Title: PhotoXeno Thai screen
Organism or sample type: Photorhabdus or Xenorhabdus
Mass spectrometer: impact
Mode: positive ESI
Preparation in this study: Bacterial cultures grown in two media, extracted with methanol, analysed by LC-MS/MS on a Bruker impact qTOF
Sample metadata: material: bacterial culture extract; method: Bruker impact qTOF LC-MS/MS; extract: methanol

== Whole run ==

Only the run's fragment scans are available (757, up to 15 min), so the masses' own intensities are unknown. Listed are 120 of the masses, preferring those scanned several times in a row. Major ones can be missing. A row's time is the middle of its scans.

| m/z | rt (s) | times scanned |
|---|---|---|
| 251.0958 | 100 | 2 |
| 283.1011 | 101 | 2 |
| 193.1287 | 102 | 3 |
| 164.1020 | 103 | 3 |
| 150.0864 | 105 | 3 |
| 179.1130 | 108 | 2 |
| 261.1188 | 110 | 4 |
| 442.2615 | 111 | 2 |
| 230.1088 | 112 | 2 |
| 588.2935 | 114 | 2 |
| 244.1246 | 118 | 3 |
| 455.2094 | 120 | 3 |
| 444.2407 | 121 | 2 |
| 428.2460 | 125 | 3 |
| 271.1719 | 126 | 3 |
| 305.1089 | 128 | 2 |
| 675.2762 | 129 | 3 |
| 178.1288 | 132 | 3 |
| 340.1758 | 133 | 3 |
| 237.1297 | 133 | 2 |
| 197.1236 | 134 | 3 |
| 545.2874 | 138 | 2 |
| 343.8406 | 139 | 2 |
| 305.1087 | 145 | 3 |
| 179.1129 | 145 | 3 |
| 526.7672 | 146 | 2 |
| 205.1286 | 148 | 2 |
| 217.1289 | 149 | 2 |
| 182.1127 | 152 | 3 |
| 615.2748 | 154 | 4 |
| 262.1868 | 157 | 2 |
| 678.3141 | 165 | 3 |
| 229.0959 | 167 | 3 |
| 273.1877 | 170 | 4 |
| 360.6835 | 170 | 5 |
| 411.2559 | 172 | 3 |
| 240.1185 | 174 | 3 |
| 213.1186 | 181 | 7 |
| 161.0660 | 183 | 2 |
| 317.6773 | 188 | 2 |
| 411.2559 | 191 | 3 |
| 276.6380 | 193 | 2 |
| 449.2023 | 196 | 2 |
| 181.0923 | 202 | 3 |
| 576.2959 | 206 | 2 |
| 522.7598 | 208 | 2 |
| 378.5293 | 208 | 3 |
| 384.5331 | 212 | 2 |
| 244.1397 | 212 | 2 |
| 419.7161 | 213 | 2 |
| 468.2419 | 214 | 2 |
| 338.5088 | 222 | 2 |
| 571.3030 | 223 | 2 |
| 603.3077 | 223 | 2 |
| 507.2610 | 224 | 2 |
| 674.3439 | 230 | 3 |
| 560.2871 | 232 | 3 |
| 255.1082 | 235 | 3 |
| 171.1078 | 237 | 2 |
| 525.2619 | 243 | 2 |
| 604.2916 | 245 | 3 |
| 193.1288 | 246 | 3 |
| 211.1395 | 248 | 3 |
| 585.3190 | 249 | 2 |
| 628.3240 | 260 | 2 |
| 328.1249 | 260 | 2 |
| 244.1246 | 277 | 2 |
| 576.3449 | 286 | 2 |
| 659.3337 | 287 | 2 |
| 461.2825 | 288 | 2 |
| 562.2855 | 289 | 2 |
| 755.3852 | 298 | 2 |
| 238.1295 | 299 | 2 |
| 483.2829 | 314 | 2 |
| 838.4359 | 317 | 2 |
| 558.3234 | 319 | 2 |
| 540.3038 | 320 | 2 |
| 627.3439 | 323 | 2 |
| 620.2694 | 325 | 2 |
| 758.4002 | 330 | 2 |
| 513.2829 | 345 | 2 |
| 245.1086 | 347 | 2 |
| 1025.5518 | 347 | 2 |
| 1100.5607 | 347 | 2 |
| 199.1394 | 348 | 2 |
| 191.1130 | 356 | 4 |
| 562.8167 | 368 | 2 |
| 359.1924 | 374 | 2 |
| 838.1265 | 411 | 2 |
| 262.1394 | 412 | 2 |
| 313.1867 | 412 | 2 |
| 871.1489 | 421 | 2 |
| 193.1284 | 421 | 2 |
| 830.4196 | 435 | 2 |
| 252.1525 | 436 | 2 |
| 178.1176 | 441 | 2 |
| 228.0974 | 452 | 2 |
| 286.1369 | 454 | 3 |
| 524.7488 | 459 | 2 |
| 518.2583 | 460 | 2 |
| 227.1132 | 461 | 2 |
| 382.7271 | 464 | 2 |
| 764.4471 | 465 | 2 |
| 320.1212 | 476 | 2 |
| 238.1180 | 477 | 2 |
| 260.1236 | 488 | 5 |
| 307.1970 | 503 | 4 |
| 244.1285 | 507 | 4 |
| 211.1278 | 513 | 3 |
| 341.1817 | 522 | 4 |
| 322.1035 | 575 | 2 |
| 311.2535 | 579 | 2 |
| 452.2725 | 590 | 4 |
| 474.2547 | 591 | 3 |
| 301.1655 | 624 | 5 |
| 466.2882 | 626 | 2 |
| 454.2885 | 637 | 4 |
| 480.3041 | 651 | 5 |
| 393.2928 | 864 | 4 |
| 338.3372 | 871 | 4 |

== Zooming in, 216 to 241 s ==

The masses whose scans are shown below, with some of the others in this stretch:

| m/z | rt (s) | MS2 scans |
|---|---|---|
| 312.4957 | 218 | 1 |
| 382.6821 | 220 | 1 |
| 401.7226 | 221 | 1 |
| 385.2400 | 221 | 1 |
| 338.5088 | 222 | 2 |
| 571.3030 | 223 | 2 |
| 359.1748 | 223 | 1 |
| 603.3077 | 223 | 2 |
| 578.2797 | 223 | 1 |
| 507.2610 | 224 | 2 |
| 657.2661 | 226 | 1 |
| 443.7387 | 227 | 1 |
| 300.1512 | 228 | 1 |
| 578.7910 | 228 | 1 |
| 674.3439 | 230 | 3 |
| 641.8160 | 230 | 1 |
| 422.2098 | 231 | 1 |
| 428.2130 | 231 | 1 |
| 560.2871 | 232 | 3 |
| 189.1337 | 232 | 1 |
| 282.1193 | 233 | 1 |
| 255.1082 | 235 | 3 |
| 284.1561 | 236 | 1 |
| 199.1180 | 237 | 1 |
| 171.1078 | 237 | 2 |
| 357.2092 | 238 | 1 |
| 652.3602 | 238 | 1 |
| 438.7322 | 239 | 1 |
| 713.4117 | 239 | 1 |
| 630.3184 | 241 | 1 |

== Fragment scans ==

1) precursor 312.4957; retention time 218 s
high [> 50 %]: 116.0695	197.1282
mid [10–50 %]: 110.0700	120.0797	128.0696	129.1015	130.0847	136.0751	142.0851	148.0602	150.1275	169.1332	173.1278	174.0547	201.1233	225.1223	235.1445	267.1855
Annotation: No confident match or formula.

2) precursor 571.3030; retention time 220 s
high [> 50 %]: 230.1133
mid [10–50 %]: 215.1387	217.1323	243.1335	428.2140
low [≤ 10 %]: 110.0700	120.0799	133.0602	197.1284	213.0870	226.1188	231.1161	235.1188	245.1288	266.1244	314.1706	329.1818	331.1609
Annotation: Tentatively CCC(C)C(NC(=O)C(N)CCC(=O)O)C(=O)NC(C(=O)N1CCCC1C(=O)NC(CC(N)=O)C(=O)O)C(C)C or a related isomer (C25H42N6O9, [M+H]+). Confidence 0.51.
Peaks: 230.1133 C9H16N3O4+; 217.1323 C13H17N2O+; 215.1387 C10H19N2O3+; 133.0602 C4H9N2O3+; 110.0700 C5H8N3+
Candidates for C25H42N6O9 [M+H]+, with the chance of each: CCC(C)C(NC(=O)C(N)CCC(=O)O)C(=O)NC(C(=O)N1CCCC1C(=O)NC(CC(N)=O)C(=O)O)C(C)C, p=0.13; none of these, p=0.87

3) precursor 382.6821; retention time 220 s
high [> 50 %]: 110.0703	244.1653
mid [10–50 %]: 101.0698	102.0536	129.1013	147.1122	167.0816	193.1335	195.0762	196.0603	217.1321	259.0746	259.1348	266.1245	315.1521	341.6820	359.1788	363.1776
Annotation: By mass alone: 102.0536 C4H8NO2+, 101.0698 C4H9N2O+.

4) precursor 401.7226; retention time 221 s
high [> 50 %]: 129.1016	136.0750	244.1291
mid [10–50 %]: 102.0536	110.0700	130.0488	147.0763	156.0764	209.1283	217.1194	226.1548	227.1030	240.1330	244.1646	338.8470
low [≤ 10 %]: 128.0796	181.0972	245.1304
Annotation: By mass alone: 102.0536 C4H8NO2+.

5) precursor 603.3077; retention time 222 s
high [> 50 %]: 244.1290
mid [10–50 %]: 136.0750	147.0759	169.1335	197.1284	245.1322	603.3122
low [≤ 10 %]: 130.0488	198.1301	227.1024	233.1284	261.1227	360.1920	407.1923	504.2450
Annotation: Likely CC(C)C(N)C(=O)N1CCCC1C(=O)NC(Cc1ccc(O)cc1)C(=O)N1CCCC1C(=O)NC(CCC(N)=O)C(=O)O or a close isomer (C29H42N6O8, [M+H]+). Confidence 0.78. Likely class: Polypeptides.
Peaks: 603.3122 C29H43N6O8+ (precursor); 504.2450 C24H34N5O7+ (C5H9NO lost); 261.1227 C14H17N2O3+; 197.1284 C10H17N2O2+; 169.1335 C9H17N2O+; 147.0759 C5H11N2O3+; 136.0750 C8H10NO+

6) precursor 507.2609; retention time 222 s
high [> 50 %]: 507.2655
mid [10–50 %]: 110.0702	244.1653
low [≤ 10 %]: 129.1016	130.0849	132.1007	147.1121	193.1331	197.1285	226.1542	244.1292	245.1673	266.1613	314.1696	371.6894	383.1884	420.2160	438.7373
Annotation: Not annotated.

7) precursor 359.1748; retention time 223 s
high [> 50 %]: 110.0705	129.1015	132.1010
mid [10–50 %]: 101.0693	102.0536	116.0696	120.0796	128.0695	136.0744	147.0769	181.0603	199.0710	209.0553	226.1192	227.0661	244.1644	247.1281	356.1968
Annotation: By mass alone: 116.0696 C5H10NO2+, 102.0536 C4H8NO2+, 101.0693 C4H9N2O+.

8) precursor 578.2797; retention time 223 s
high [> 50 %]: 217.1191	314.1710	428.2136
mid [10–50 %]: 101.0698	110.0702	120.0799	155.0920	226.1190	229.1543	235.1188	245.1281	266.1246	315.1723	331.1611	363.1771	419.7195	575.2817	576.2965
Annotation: Likely formula C24H43N5O9S ([M+H]+, ion C24H44N5O9S+). Confidence 0.76.
Peaks: 229.1543 C11H21N2O3+; 155.0920 C6H11N4O+; 110.0702 C5H8N3+; 101.0698 C4H9N2O+
Candidates for C24H43N5O9S [M+H]+, with the chance of each: CC(C)CC(NC(=O)C1CCCN1C(=O)C(CCS(C)=O)NC(=O)C(NC(=O)C(N)C(C)O)C(C)O)C(=O)O (in silico), p=0.07; CCC(C)C(NC(=O)C1CCCN1C(=O)C(CCS(C)=O)NC(=O)C(NC(=O)C(N)C(C)O)C(C)O)C(=O)O (in silico), p=0.03; none of these, p=0.90

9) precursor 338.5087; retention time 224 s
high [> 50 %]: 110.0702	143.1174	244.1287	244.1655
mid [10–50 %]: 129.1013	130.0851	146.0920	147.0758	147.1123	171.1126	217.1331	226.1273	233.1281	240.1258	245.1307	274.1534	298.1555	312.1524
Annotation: Unknown.

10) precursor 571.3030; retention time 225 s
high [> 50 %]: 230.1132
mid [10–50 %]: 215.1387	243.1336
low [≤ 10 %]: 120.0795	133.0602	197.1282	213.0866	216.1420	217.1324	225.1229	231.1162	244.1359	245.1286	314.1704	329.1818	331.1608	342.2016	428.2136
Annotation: Likely formula C25H42N6O9 ([M+H]+, ion C25H43N6O9+). Confidence 0.99. Likely class: Polypeptides.
Peaks: 230.1132 C9H16N3O4+; 215.1387 C10H19N2O3+; 133.0602 C4H9N2O3+
Candidates for C25H42N6O9 [M+H]+, with the chance of each: CCC(C)C(NC(=O)C(N)CCC(=O)O)C(=O)NC(C(=O)N1CCCC1C(=O)NC(CC(N)=O)C(=O)O)C(C)C, p=0.49; none of these, p=0.51

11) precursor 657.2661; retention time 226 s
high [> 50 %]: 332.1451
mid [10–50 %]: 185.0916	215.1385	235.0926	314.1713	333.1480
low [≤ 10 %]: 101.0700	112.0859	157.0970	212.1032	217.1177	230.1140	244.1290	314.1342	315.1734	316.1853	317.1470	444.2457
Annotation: Likely formula C27H40N6O13 ([M+H]+, ion C27H41N6O13+). Confidence 0.86.
Peaks: 215.1385 C10H19N2O3+; 185.0916 C8H13N2O3+; 157.0970 C7H13N2O2+; 112.0859 C5H10N3+; 101.0700 C4H9N2O+
Candidates for C27H40N6O13 [M+H]+, with the chance of each: CC(C)C(NC(=O)C(CC(=O)O)NC(=O)C1CCC(=O)N1)C(=O)N1CCCC1C(=O)NC(CO)C(=O)NC(CCC(=O)O)C(=O)O (in silico), p=0.14; none of these, p=0.86

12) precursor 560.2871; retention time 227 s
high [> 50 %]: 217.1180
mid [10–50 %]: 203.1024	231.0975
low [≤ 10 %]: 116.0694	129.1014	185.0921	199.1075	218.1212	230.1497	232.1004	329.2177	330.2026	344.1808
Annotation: Likely formula C24H41N5O10 ([M+H]+, ion C24H42N5O10+). Confidence 0.99. Likely class: Polypeptides.
Peaks: 344.1808 C15H26N3O6+; 217.1180 C9H17N2O4+; 203.1024 C8H15N2O4+
Candidates for C24H41N5O10 [M+H]+, with the chance of each: CCC(C)C(NC(=O)C(CCC(=O)O)NC(=O)C(N)C(C)O)C(=O)N1CCCC1C(=O)NC(C(=O)O)C(C)O (in silico), p=0.12; CC(C)CC(NC(=O)C(CCC(=O)O)NC(=O)C(N)C(C)O)C(=O)N1CCCC1C(=O)NC(C(=O)O)C(C)O (in silico), p=0.07; none of these, p=0.81

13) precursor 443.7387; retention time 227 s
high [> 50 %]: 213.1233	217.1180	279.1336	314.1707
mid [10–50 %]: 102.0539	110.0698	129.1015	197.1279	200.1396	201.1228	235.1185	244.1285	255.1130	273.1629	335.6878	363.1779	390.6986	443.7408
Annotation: By mass alone: 102.0539 C4H8NO2+.

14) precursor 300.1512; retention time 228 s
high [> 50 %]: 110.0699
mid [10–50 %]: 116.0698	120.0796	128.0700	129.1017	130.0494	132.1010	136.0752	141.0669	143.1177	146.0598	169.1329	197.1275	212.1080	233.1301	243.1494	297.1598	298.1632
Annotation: By mass alone: 116.0698 C5H10NO2+.

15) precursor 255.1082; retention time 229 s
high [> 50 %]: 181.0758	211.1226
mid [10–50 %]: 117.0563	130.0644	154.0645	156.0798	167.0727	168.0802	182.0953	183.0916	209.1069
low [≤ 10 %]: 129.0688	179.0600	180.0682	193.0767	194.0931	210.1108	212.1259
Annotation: Likely formula C15H14N2O2 ([M+H]+, ion C15H15N2O2+). Confidence 0.77.
Peaks: 211.1226 C14H15N2+ (CO2 lost); 209.1069 C14H13N2+ (CH2O2 lost); 194.0931 C14H12N+ (CH3NO2 lost); 193.0767 C13H9N2+ (C2H6O2 lost); 183.0916 C12H11N2+ (C3H4O2 lost); 182.0953 C13H12N+ (C2H3NO2 lost); 181.0758 C12H9N2+ (C3H6O2 lost); 179.0600 C12H7N2+ (C3H8O2 lost); 168.0802 C12H10N+ (C3H5NO2 lost); 156.0798 C11H10N+ (C4H5NO2 lost); 154.0645 C11H8N+ (C4H7NO2 lost); 130.0644 C9H8N+ (C6H7NO2 lost); 129.0688 C10H9+ (C5H6N2O2 lost)

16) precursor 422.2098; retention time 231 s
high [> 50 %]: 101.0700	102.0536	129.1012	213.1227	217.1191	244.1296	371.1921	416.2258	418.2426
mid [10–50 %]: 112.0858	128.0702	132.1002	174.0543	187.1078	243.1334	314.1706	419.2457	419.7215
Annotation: By mass alone: 102.0536 C4H8NO2+, 101.0700 C4H9N2O+.

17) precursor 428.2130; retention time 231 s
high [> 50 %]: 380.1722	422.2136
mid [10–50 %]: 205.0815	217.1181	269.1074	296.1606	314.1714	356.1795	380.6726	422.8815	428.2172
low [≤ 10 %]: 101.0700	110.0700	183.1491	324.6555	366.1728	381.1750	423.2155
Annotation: By mass alone: 101.0700 C4H9N2O+.

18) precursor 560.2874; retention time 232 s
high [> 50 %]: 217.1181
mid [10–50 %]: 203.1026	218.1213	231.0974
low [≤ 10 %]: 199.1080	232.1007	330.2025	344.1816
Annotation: Likely formula C24H41N5O10 ([M+H]+, ion C24H42N5O10+). Confidence 0.99. Likely class: Polypeptides.
Peaks: 344.1816 C15H26N3O6+; 231.0974 C9H15N2O5+; 217.1181 C9H17N2O4+; 203.1026 C8H15N2O4+
Candidates for C24H41N5O10 [M+H]+, with the chance of each: CCC(C)C(NC(=O)C(CCC(=O)O)NC(=O)C(N)C(C)O)C(=O)N1CCCC1C(=O)NC(C(=O)O)C(C)O (in silico), p=0.12; CC(C)CC(NC(=O)C(CCC(=O)O)NC(=O)C(N)C(C)O)C(=O)N1CCCC1C(=O)NC(C(=O)O)C(C)O (in silico), p=0.07; none of these, p=0.81

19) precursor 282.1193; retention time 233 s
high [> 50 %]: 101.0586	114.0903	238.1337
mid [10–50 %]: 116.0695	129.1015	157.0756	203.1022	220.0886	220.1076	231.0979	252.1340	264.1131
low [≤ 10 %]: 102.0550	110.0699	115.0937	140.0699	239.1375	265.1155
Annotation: By mass alone: 116.0695 C5H10NO2+, 102.0550 C4H8NO2+.

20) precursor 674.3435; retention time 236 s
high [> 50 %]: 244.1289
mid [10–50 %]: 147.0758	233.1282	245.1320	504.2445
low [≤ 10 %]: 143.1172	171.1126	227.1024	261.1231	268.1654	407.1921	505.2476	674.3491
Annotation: Tentatively CC(N)C(=O)NC(C(=O)N1CCCC1C(=O)NC(Cc1ccc(O)cc1)C(=O)N1CCCC1C(=O)NC(CCC(N)=O)C(=O)O)C(C)C or a related isomer (C32H47N7O9, [M+H]+). Confidence 0.52.
Peaks: 674.3491 C32H48N7O9+ (precursor); 233.1282 C13H17N2O2+; 147.0758 C5H11N2O3+

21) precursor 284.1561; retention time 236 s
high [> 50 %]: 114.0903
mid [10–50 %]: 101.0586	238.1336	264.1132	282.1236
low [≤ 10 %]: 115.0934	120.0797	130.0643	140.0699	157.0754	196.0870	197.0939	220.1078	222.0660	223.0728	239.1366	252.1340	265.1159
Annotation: Reads as calcium adduct ion (CaC16H24N2+). Confidence 0.58.

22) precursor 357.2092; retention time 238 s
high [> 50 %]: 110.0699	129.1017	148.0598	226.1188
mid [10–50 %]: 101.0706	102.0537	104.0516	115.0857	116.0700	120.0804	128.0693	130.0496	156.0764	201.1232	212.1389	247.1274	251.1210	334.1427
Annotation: Likely formula C16H28N4O5 ([M+H]+, ion C16H29N4O5+). A better scan would help confirm this. Confidence 0.85.
Peaks: 247.1274 C10H19N2O5+ (C6H10N2 lost); 212.1389 C10H18N3O2+ (C6H11NO3 lost); 201.1232 C9H17N2O3+ (C7H12N2O2 lost); 156.0764 C6H10N3O2+; 148.0598 C5H10NO4+; 130.0496 C5H8NO3+; 129.1017 C6H13N2O+; 128.0693 C6H10NO2+; 116.0700 C5H10NO2+; 115.0857 C5H11N2O+; 110.0699 C5H8N3+; 102.0537 C4H8NO2+; 101.0706 C4H9N2O+
Candidates for C16H28N4O5 [M+H]+, with the chance of each: Pro-Gln-Ile, CCC(C)C(NC(=O)C(CCC(N)=O)NC(=O)C1CCCN1)C(=O)O, p=0.14; none of these, p=0.86

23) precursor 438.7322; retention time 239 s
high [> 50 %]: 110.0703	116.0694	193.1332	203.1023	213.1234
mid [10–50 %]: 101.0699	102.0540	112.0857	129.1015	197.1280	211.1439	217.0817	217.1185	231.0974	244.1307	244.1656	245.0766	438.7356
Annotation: By mass alone: 116.0694 C5H10NO2+, 102.0540 C4H8NO2+, 101.0699 C4H9N2O+.

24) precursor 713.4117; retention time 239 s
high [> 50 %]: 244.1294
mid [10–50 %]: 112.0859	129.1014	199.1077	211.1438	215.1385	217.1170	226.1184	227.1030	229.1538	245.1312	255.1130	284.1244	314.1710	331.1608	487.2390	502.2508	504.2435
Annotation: Comes out with scan 22, and together they fit one molecule, C16H28N4O5, as [M+H]+ there and [2M+H]+ here. The ion is then C32H57N8O10+.
Peaks: 502.2508 C21H36N5O9+; 229.1538 C11H21N2O3+; 226.1184 C10H16N3O3+; 215.1385 C10H19N2O3+; 211.1438 C11H19N2O2+; 199.1077 C9H15N2O3+; 129.1014 C6H13N2O+; 112.0859 C5H10N3+

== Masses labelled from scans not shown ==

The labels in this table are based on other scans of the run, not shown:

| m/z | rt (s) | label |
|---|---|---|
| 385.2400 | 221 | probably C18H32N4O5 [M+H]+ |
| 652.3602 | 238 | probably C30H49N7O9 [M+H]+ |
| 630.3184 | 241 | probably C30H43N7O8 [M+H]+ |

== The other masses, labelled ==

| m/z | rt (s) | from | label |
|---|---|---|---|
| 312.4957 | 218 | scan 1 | unknown |
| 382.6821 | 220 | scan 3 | unknown |
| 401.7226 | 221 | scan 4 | unknown |
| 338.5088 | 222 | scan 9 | unknown |
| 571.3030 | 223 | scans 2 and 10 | tentatively CCC(C)C(NC(=O)C(N)CCC(=O)O)C(=O)NC(C(=O)N1CCCC1C(=O)NC(CC(N)=O)C(=O)O)C(C)C or an isomer, C25H42N6O9 [M+H]+ |
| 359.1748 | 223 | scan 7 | unknown |
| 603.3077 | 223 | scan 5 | likely CC(C)C(N)C(=O)N1CCCC1C(=O)NC(Cc1ccc(O)cc1)C(=O)N1CCCC1C(=O)NC(CCC(N)=O)C(=O)O or an isomer, C29H42N6O8 [M+H]+ |
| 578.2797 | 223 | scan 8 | probably C24H43N5O9S [M+H]+ |
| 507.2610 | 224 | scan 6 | unknown |
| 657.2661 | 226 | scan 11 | probably C27H40N6O13 [M+H]+ |
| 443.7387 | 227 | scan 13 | unknown |
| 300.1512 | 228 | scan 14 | unknown |
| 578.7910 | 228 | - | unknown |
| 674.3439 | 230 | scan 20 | tentatively CC(N)C(=O)NC(C(=O)N1CCCC1C(=O)NC(Cc1ccc(O)cc1)C(=O)N1CCCC1C(=O)NC(CCC(N)=O)C(=O)O)C(C)C or an isomer, C32H47N7O9 [M+H]+ |
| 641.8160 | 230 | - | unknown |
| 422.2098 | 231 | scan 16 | unknown |
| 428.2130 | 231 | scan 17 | unknown |
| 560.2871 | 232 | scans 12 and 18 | probably C24H41N5O10 [M+H]+ |
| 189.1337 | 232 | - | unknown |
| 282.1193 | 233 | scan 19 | unknown |
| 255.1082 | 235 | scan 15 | probably C15H14N2O2 [M+H]+ |
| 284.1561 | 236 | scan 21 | probably a calcium adduct ion |
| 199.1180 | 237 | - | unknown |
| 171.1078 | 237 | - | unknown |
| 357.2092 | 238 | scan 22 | probably C16H28N4O5 [M+H]+ |
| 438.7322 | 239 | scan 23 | unknown |
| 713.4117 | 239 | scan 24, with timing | probably [2M+H]+ of the molecule that gives 357.2092 (C16H28N4O5) |

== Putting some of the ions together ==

- At 238 s, 2 masses probably come from one molecule, C16H28N4O5: 357.2092 [M+H]+ and 713.4117 [2M+H]+.